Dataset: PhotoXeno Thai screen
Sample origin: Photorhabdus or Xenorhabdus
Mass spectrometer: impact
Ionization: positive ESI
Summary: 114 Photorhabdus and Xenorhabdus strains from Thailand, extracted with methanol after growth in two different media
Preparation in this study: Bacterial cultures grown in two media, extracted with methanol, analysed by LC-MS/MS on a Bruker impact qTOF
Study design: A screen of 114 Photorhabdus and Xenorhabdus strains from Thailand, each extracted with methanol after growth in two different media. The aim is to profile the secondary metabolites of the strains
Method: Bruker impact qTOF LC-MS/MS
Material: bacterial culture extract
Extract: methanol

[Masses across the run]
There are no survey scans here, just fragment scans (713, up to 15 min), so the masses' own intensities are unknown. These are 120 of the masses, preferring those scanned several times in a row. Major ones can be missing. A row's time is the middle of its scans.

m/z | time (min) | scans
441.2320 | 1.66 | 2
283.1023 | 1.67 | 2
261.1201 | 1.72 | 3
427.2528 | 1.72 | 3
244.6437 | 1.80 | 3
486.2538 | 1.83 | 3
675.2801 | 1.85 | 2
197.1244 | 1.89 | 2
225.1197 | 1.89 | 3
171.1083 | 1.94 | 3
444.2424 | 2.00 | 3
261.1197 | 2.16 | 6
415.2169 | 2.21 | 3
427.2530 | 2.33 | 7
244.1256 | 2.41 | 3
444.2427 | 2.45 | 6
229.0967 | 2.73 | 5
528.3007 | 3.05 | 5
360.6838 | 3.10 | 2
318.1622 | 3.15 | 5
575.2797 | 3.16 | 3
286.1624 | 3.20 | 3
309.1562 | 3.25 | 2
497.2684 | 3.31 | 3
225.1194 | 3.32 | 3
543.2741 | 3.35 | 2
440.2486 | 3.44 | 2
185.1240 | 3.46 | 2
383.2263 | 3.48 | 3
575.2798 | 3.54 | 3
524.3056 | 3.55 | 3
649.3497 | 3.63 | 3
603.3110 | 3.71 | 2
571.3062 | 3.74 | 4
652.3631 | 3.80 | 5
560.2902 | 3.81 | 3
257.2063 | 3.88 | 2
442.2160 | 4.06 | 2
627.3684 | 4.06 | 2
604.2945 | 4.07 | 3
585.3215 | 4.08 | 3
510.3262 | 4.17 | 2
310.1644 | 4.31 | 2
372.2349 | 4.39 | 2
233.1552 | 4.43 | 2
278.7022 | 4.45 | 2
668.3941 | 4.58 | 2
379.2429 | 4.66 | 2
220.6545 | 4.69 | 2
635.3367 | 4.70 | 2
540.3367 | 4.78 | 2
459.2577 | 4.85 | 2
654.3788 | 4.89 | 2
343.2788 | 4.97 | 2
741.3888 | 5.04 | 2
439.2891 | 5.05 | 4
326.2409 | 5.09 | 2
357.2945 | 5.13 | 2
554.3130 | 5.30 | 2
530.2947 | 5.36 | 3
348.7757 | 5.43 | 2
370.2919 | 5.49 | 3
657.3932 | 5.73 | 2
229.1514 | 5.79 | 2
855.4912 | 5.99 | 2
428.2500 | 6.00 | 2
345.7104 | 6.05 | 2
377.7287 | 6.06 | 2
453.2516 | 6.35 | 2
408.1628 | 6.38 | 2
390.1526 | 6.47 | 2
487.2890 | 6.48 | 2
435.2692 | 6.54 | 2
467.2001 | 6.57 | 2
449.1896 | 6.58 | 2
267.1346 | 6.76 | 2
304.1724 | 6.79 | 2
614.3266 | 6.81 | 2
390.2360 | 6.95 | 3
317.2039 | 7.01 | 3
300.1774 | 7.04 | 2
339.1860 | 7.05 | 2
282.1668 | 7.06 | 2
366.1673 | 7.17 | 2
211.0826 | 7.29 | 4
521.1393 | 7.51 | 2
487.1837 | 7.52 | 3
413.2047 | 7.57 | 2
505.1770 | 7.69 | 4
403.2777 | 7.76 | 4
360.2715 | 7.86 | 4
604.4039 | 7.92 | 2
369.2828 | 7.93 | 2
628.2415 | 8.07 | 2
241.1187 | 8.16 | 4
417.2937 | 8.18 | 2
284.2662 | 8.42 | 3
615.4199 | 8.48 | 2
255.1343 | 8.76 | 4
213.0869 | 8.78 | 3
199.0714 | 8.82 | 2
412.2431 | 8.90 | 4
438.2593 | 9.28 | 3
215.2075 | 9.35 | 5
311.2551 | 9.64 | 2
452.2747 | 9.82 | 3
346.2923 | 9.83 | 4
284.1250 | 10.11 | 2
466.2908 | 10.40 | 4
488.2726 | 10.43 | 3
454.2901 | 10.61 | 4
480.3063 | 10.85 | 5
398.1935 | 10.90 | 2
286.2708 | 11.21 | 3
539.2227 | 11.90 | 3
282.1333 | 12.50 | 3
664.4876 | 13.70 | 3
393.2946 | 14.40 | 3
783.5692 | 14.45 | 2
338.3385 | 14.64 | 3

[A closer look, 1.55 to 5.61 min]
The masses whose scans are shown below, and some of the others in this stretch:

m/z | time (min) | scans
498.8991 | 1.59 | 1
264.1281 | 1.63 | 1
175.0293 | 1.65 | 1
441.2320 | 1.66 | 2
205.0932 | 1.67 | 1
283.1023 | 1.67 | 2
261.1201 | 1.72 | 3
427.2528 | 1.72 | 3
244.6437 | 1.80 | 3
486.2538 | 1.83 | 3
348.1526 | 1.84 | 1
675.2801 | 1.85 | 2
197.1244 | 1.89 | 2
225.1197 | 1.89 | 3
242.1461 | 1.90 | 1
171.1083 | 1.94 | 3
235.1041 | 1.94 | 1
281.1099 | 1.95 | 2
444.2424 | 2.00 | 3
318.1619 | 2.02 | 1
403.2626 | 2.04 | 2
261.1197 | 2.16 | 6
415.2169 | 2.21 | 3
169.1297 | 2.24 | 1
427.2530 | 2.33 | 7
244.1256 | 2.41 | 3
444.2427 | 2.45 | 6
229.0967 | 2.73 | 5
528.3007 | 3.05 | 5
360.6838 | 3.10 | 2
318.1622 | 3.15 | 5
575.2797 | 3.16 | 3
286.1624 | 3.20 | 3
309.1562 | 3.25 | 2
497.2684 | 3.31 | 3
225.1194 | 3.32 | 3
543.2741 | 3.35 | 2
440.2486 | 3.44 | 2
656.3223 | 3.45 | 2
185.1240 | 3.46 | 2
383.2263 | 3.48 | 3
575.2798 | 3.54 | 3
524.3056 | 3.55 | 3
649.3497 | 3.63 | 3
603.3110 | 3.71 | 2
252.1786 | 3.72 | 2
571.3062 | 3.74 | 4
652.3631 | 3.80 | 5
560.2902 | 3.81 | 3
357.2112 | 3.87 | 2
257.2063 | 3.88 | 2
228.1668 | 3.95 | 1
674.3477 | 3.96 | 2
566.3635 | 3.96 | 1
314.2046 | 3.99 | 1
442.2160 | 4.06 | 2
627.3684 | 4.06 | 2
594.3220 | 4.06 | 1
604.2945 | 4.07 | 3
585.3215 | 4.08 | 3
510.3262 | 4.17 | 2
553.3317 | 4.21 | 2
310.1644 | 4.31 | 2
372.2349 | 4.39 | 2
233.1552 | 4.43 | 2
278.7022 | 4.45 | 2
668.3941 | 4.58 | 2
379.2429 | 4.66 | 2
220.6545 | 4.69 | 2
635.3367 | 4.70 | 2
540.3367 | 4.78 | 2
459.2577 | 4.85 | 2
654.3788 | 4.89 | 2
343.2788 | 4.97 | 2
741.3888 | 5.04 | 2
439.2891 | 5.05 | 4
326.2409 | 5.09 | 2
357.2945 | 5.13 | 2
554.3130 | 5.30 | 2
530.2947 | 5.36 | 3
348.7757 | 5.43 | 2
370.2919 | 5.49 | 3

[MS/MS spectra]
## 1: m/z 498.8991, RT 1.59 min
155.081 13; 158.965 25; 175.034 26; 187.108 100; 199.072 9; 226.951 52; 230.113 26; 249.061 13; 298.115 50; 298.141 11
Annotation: Likely salt cluster ion. A better scan would help confirm this. (p = 0.62)

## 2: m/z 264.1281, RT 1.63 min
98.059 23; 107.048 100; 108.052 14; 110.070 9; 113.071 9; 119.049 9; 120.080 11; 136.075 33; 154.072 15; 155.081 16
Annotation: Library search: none. Formula: undetermined.

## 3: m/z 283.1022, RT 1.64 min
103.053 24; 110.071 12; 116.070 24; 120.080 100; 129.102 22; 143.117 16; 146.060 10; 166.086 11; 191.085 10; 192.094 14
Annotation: [M+Na]+ of C14H16N2O3; probably cyclo(tyrosyl-prolyl), O=C1NC(Cc2ccc(O)cc2)C(=O)N2CCCC12 or a near isomer. This ion alone may not settle the call. (p = 0.76).
Assigned peaks: 166.086 C9H12NO2+; 146.060 C9H8NO+; 129.102 C6H13N2O+; 116.070 C5H10NO2+

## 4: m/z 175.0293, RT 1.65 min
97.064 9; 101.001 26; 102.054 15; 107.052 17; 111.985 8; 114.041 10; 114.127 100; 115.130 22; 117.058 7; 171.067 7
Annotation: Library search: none. Formula: undetermined. Small ions: 102.054 C4H8NO2+.

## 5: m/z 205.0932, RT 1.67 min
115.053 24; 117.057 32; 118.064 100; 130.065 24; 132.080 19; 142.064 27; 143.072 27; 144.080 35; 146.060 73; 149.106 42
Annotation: [M+H]+ of C11H12N2O2; best candidate, uncertain: Tryptophan, NC(Cc1c[nH]c2ccccc12)C(=O)O. A better scan would help confirm this. (p = 0.61).
Possible structures for C11H12N2O2 [M+H]+ (probability): Tryptophan, NC(Cc1c[nH]c2ccccc12)C(=O)O: 61%; something else: 39%
Assigned peaks: 149.106 C9H13N2+ (C2O2 lost); 146.060 C9H8NO+ (C2H5NO lost); 144.080 C10H10N+ (CH3NO2 lost); 142.064 C10H8N+ (CH5NO2 lost); 132.080 C9H10N+ (C2H3NO2 lost); 130.065 C9H8N+ (C2H5NO2 lost); 118.064 C8H8N+ (C3H5NO2 lost); 115.053 C9H7+ (C2H6N2O2 lost)

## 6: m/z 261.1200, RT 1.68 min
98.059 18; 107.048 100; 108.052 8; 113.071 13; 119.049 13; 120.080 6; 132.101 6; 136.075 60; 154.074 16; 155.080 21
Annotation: Comes out with scan 3, and together they fit one molecule, C14H16N2O3, as [M+Na]+ there and [M+H]+ here. [M+H]+ of C14H16N2O3; probably cyclo(tyrosyl-prolyl), O=C1NC(Cc2ccc(O)cc2)C(=O)N2CCCC12 or a near isomer. (p = 0.86).
Assigned peaks: 155.080 C7H11N2O2+; 136.075 C8H10NO+; 119.049 C8H7O+; 113.071 C5H9N2O+; 107.048 C7H7O+; 98.059 C5H8NO+

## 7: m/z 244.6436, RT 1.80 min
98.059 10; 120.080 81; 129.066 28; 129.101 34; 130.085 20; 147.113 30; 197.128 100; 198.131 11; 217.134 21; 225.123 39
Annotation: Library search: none. Formula: undetermined.

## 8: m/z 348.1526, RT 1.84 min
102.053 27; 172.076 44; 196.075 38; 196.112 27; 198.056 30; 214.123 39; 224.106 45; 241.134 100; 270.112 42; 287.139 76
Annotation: Reads as calcium adduct ion (CaC11H29N2O6Na+). (p = 0.59)

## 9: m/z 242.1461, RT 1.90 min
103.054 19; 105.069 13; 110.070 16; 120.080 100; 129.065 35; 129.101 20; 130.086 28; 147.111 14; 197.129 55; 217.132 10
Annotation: Best ion formula, uncertain: C11H20N3O3+. A better scan would help confirm this. (p = 0.73).
Assigned peaks: 197.129 C10H17N2O2+ (CH3NO lost); 147.111 C6H15N2O2+ (C5H5NO lost); 130.086 C6H12NO2+; 129.101 C6H13N2O+; 129.065 C5H9N2O2+; 110.070 C5H8N3+; 105.069 C8H9+; 103.054 C8H7+

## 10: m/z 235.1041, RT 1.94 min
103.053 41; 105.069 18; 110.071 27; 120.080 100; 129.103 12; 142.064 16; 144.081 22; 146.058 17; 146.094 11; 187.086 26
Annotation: Ion C12H15N2O3+, likely [M+H]+ of C12H14N2O3; structure open. (p = 0.88). Class: Carboxylic acids and derivatives. A better scan would help confirm this.
Possible structures for C12H14N2O3 [M+H]+ (probability): CYCLO(-PHE-SER), O=C1NC(Cc2ccccc2)C(=O)NC1CO: 35%; 6-benzyl-3-hydroxy-3-methylpiperazine-2,5-dione, CC1(O)NC(=O)C(Cc2ccccc2)NC1=O: 5%; something else: 60%
Assigned peaks: 187.086 C11H11N2O+ (CH4O2 lost); 146.058 C9H8NO+ (C3H7NO2 lost); 144.081 C10H10N+ (C2H5NO3 lost); 142.064 C10H8N+ (C2H7NO3 lost); 105.069 C8H9+; 103.053 C8H7+

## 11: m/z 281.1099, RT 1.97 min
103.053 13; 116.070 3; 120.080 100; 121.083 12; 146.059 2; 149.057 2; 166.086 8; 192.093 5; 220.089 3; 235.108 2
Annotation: [M+H]+ of C13H16N2O5; best candidate, uncertain: beta-aspartyl-phenylalanine, NC(CC(=O)NC(Cc1ccccc1)C(=O)O)C(=O)O. (p = 0.53).
Possible structures for C13H16N2O5 [M+H]+ (probability): beta-aspartyl-phenylalanine, NC(CC(=O)NC(Cc1ccccc1)C(=O)O)C(=O)O: 53%; Asp-Phe, NC(CC(=O)O)C(=O)NC(Cc1ccccc1)C(=O)O: 6%; something else: 41%
Assigned peaks: 166.086 C9H12NO2+; 103.053 C8H7+

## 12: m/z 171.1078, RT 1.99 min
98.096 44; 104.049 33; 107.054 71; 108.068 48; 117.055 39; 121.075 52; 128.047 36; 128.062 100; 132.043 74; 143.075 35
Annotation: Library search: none. Formula: undetermined. Small ions: 98.096 C6H12N+.

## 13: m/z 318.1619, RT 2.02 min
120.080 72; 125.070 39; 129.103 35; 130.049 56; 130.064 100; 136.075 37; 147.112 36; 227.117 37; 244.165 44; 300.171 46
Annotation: Best ion formula, uncertain: C13H24N3O6+. (p = 0.52).
Assigned peaks: 244.165 C11H22N3O3+ (C2H2O3 lost); 147.112 C6H15N2O2+; 136.075 C8H10NO+; 130.064 C9H8N+; 130.049 C5H8NO3+; 129.103 C6H13N2O+; 125.070 C6H9N2O+

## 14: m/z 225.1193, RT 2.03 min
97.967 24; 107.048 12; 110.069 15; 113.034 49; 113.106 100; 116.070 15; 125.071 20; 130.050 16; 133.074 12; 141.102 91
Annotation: Best ion formula, uncertain: C11H17N2O3+. A better scan would help confirm this. (p = 0.68).
Assigned peaks: 141.102 C7H13N2O+ (C4H4O2 lost); 133.074 C8H9N2+ (C3H8O3 lost); 130.050 C5H8NO3+ (C6H9N lost); 125.071 C6H9N2O+; 116.070 C5H10NO2+; 113.106 C6H13N2+; 113.034 C4H5N2O2+; 107.048 C7H7O+

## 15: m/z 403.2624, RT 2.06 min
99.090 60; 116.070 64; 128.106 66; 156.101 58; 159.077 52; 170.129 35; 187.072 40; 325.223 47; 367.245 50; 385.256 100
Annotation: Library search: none. Formula: undetermined. Losses from the precursor: 2 H2O to 367.245. Small ions: 116.070 C5H10NO2+, 99.090 C5H11N2+.

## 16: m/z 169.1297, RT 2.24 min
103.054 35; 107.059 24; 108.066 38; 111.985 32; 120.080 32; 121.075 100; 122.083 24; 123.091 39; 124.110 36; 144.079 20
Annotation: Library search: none. Formula: undetermined.

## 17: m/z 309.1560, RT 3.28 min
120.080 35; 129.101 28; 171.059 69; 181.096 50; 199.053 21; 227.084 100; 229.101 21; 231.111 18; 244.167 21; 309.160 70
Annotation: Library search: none. Formula: undetermined. Losses from the precursor: C6H6 to 231.111.

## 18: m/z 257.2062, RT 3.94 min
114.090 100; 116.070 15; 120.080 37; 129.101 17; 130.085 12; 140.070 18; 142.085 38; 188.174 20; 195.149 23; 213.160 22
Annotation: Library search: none. Formula: undetermined.

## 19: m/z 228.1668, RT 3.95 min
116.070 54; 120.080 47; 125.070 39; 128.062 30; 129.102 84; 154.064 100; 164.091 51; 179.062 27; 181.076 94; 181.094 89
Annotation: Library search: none. Formula: undetermined.

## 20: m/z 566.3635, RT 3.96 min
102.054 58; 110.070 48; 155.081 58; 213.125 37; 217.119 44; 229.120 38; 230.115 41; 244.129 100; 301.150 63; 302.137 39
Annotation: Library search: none. Formula: undetermined. Small ions: 102.054 C4H8NO2+.

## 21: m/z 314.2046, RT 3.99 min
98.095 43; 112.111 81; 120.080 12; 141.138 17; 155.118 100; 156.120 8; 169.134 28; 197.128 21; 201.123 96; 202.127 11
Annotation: Ion C15H28N3O4+, likely [M+H]+ of C15H27N3O4; structure open. (p = 0.70).
Assigned peaks: 201.123 C9H17N2O3+; 197.128 C10H17N2O2+; 169.134 C9H17N2O+; 155.118 C8H15N2O+; 141.138 C8H17N2+; 112.111 C7H14N+; 98.095 C6H12N+

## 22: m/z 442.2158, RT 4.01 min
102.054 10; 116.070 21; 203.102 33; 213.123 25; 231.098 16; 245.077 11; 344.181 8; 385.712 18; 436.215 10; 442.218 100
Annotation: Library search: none. Formula: undetermined. Small ions: 116.070 C5H10NO2+, 102.054 C4H8NO2+.

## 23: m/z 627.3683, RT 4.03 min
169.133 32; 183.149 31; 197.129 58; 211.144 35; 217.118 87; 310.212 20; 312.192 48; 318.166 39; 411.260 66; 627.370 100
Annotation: Tentatively CCC(C)C(NC(=O)C1CCCN1C(=O)C(N)C(C)C)C(=O)NC(C(=O)N1CCCC1C(=O)NC(C(=O)O)C(C)O)C(C)O or a related isomer (C29H50N6O9, [M+H]+). (p = 0.52).
Possible structures for C29H50N6O9 [M+H]+ (probability): CCC(C)C(NC(=O)C1CCCN1C(=O)C(N)C(C)C)C(=O)NC(C(=O)N1CCCC1C(=O)NC(C(=O)O)C(C)O)C(C)O: 38%; CC(C)CC(NC(=O)C1CCCN1C(=O)C(N)C(C)C)C(=O)NC(C(=O)N1CCCC1C(=O)NC(C(=O)O)C(C)O)C(C)O (in silico): 4%; something else: 58%
Assigned peaks: 627.370 C29H51N6O9+ precursor; 211.144 C11H19N2O2+; 197.129 C10H17N2O2+; 183.149 C10H19N2O+; 169.133 C9H17N2O+

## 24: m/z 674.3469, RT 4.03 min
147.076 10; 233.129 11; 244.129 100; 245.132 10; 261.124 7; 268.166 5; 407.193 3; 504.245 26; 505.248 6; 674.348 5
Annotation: Tentatively CC(N)C(=O)NC(C(=O)N1CCCC1C(=O)NC(Cc1ccc(O)cc1)C(=O)N1CCCC1C(=O)NC(CCC(N)=O)C(=O)O)C(C)C or a related isomer (C32H47N7O9, [M+H]+). (p = 0.51).
Assigned peaks: 674.348 C32H48N7O9+ precursor; 147.076 C5H11N2O3+

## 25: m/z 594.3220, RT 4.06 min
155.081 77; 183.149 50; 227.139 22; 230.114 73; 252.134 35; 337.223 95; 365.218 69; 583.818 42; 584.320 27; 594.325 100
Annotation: Tentatively CCC(C)C(NC(=O)C1CCCN1C(=O)CNC(=O)C1CCCN1)C(=O)N1CCCC1C(=O)NC(CC(N)=O)C(=O)O or a related isomer (C27H43N7O8, [M+H]+). (p = 0.66).
Assigned peaks: 594.325 C27H44N7O8+ precursor; 183.149 C10H19N2O+; 155.081 C7H11N2O2+

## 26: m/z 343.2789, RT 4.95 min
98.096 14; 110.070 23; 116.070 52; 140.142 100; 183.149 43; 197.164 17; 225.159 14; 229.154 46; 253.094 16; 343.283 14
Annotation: Ion C16H35N6O2+, likely [M+H]+ of C16H34N6O2; structure open. (p = 0.72).
Assigned peaks: 343.283 C16H35N6O2+ precursor; 225.159 C12H21N2O2+; 197.164 C11H21N2O+; 183.149 C10H19N2O+; 140.142 C9H18N+; 116.070 C5H10NO2+; 110.070 C5H8N3+; 98.096 C6H12N+

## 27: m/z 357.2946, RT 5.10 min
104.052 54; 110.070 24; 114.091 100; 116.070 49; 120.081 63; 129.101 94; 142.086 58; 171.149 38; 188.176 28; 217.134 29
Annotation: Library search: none. Formula: undetermined. Small ions: 116.070 C5H10NO2+.

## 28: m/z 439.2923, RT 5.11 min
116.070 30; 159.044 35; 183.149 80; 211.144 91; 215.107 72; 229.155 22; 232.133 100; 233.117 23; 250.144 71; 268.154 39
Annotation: Ion C22H39N4O5+, likely [M+H]+ of C22H38N4O5; structure open. (p = 0.92). Class: Polypeptides. A better scan would help confirm this.
Assigned peaks: 268.154 C14H22NO4+; 250.144 C14H20NO3+; 233.117 C14H17O3+; 232.133 C14H18NO2+; 215.107 C14H15O2+; 211.144 C11H19N2O2+; 183.149 C10H19N2O+; 159.044 C10H7O2+; 116.070 C5H10NO2+

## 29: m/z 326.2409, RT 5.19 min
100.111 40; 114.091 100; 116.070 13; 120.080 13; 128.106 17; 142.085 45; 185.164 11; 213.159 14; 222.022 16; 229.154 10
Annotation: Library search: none. Ranked ion formulas (unconfirmed): C17H32N3O3+, score 0.28. Small ions: 116.070 C5H10NO2+, 100.111 C6H14N+.

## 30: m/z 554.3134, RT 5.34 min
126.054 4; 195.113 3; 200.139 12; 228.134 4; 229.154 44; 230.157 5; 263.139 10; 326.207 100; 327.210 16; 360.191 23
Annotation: Ion C26H44N5O8+, likely [M+H]+ of C26H43N5O8; structure open. A better scan would help confirm this. (p = 0.86).
Possible structures for C26H43N5O8 [M+H]+ (probability): CCC(C)C(NC(=O)C1CCCN1C(=O)C1CCCN1C(=O)C(NC(=O)C(N)CC(=O)O)C(C)CC)C(=O)O (in silico): 7%; CCC(C)C(NC(=O)C(N)CC(=O)O)C(=O)N1CCCC1C(=O)N1CCCC1C(=O)NC(CC(C)C)C(=O)O (in silico): 3%; something else: 90%
Assigned peaks: 229.154 C11H21N2O3+; 228.134 C10H18N3O3+; 200.139 C9H18N3O2+

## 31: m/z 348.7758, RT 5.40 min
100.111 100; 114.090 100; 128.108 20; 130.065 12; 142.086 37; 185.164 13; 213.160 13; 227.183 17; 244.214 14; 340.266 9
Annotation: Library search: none. Formula: undetermined. Small ions: 100.111 C6H14N+.

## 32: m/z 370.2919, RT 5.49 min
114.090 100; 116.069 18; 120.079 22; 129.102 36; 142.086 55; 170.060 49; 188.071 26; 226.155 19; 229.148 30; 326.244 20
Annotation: Best ion formula, uncertain: C21H40NO4+. A better scan would help confirm this. (p = 0.70).
Assigned peaks: 142.086 C7H12NO2+; 116.069 C5H10NO2+; 114.090 C6H12NO+

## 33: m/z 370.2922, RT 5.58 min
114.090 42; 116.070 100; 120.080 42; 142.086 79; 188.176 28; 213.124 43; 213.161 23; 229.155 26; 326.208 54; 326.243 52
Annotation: Best ion formula, uncertain: C21H40NO4+. (p = 0.60).
Assigned peaks: 142.086 C7H12NO2+; 116.070 C5H10NO2+; 114.090 C6H12NO+

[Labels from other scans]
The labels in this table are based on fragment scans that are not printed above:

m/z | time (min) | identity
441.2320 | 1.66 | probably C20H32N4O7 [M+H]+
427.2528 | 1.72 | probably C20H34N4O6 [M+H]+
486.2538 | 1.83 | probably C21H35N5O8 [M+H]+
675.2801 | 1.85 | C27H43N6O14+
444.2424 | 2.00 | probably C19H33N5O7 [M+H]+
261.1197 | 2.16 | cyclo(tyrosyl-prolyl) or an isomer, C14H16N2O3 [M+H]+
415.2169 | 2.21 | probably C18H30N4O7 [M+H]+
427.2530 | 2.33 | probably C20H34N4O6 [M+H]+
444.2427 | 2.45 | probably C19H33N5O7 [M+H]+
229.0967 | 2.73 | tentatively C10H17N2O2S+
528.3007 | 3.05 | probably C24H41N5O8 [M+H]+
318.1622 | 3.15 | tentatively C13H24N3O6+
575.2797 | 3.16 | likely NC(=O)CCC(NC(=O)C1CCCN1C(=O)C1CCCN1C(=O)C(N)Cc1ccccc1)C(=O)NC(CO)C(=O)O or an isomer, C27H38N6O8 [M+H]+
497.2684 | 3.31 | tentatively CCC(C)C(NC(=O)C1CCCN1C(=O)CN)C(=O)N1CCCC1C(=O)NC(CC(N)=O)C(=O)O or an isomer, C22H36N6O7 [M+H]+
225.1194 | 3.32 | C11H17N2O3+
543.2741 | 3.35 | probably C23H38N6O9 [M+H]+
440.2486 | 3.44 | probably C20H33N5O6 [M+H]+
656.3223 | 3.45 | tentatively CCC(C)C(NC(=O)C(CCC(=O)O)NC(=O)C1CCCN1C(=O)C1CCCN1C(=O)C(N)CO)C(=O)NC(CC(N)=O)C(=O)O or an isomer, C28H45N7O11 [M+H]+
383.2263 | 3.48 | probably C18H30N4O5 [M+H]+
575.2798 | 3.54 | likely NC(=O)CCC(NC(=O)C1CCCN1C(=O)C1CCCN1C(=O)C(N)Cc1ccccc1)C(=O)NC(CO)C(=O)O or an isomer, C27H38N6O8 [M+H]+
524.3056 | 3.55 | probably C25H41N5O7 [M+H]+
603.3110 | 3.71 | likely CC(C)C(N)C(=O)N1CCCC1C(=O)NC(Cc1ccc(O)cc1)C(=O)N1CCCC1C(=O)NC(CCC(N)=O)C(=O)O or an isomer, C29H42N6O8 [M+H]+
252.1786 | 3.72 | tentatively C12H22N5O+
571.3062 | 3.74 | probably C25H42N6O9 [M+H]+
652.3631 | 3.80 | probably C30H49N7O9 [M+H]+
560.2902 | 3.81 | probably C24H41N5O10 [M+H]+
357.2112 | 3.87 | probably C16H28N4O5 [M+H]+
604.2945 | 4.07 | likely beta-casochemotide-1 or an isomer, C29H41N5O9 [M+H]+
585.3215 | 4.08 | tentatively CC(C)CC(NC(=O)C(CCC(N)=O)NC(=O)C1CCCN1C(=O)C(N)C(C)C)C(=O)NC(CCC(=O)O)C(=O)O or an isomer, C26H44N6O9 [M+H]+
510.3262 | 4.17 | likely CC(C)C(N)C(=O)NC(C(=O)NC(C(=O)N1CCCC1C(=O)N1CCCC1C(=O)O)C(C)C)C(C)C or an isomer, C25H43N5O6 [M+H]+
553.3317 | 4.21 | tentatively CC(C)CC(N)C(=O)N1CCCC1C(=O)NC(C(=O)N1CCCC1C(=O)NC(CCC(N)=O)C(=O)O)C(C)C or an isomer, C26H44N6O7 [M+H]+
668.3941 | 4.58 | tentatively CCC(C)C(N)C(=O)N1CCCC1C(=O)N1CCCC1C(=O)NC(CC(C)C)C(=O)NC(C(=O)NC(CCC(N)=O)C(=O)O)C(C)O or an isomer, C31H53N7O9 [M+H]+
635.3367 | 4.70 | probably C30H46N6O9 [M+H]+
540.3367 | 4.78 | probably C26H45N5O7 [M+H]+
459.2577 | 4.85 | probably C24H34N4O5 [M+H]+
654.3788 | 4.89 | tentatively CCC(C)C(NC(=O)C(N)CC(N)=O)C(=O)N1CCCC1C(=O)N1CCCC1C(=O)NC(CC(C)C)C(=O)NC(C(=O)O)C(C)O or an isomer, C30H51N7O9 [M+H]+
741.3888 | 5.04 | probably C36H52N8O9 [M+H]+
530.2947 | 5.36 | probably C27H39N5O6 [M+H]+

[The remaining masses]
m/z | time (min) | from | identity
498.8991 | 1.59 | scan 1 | probably a salt cluster ion
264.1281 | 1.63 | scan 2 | not assigned
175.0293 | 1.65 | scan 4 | not assigned
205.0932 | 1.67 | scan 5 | tentatively Tryptophan, C11H12N2O2 [M+H]+
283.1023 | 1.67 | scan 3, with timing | probably [M+Na]+ of the molecule that gives 261.1201 (likely cyclo(tyrosyl-prolyl) or an isomer)
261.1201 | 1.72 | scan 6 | likely cyclo(tyrosyl-prolyl) or an isomer, C14H16N2O3 [M+H]+
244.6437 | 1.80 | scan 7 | not assigned
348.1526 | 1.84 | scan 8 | probably a calcium adduct ion
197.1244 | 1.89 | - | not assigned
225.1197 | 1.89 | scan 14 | tentatively C11H17N2O3+
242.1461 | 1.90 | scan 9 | tentatively C11H20N3O3+
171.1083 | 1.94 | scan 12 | not assigned
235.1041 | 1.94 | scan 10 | probably C12H14N2O3 [M+H]+
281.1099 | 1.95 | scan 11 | tentatively beta-aspartyl-phenylalanine, C13H16N2O5 [M+H]+
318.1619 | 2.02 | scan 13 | tentatively C13H24N3O6+
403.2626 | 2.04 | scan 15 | not assigned
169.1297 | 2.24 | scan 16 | not assigned
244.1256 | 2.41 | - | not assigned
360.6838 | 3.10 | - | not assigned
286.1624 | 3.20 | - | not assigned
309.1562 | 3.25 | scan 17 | not assigned
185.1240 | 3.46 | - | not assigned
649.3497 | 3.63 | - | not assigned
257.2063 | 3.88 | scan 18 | not assigned
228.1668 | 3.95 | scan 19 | not assigned
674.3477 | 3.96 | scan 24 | tentatively CC(N)C(=O)NC(C(=O)N1CCCC1C(=O)NC(Cc1ccc(O)cc1)C(=O)N1CCCC1C(=O)NC(CCC(N)=O)C(=O)O)C(C)C or an isomer, C32H47N7O9 [M+H]+
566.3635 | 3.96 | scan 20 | not assigned
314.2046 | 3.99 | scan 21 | probably C15H27N3O4 [M+H]+
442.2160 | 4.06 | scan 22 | not assigned
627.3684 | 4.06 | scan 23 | tentatively CCC(C)C(NC(=O)C1CCCN1C(=O)C(N)C(C)C)C(=O)NC(C(=O)N1CCCC1C(=O)NC(C(=O)O)C(C)O)C(C)O or an isomer, C29H50N6O9 [M+H]+
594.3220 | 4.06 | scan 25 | tentatively CCC(C)C(NC(=O)C1CCCN1C(=O)CNC(=O)C1CCCN1)C(=O)N1CCCC1C(=O)NC(CC(N)=O)C(=O)O or an isomer, C27H43N7O8 [M+H]+
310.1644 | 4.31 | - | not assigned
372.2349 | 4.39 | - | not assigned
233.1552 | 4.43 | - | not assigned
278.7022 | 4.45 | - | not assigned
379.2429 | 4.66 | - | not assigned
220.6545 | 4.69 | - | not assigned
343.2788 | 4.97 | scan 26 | probably C16H34N6O2 [M+H]+
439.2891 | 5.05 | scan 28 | probably C22H38N4O5 [M+H]+
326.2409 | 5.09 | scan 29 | not assigned
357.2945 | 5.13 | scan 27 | not assigned
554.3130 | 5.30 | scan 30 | probably C26H43N5O8 [M+H]+
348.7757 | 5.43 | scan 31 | not assigned
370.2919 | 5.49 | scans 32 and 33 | tentatively C21H40NO4+

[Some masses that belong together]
- At 1.72 min, 2 masses probably come from one molecule, likely cyclo(tyrosyl-prolyl) or an isomer (C14H16N2O3): 261.1201 [M+H]+ and 283.1023 [M+Na]+.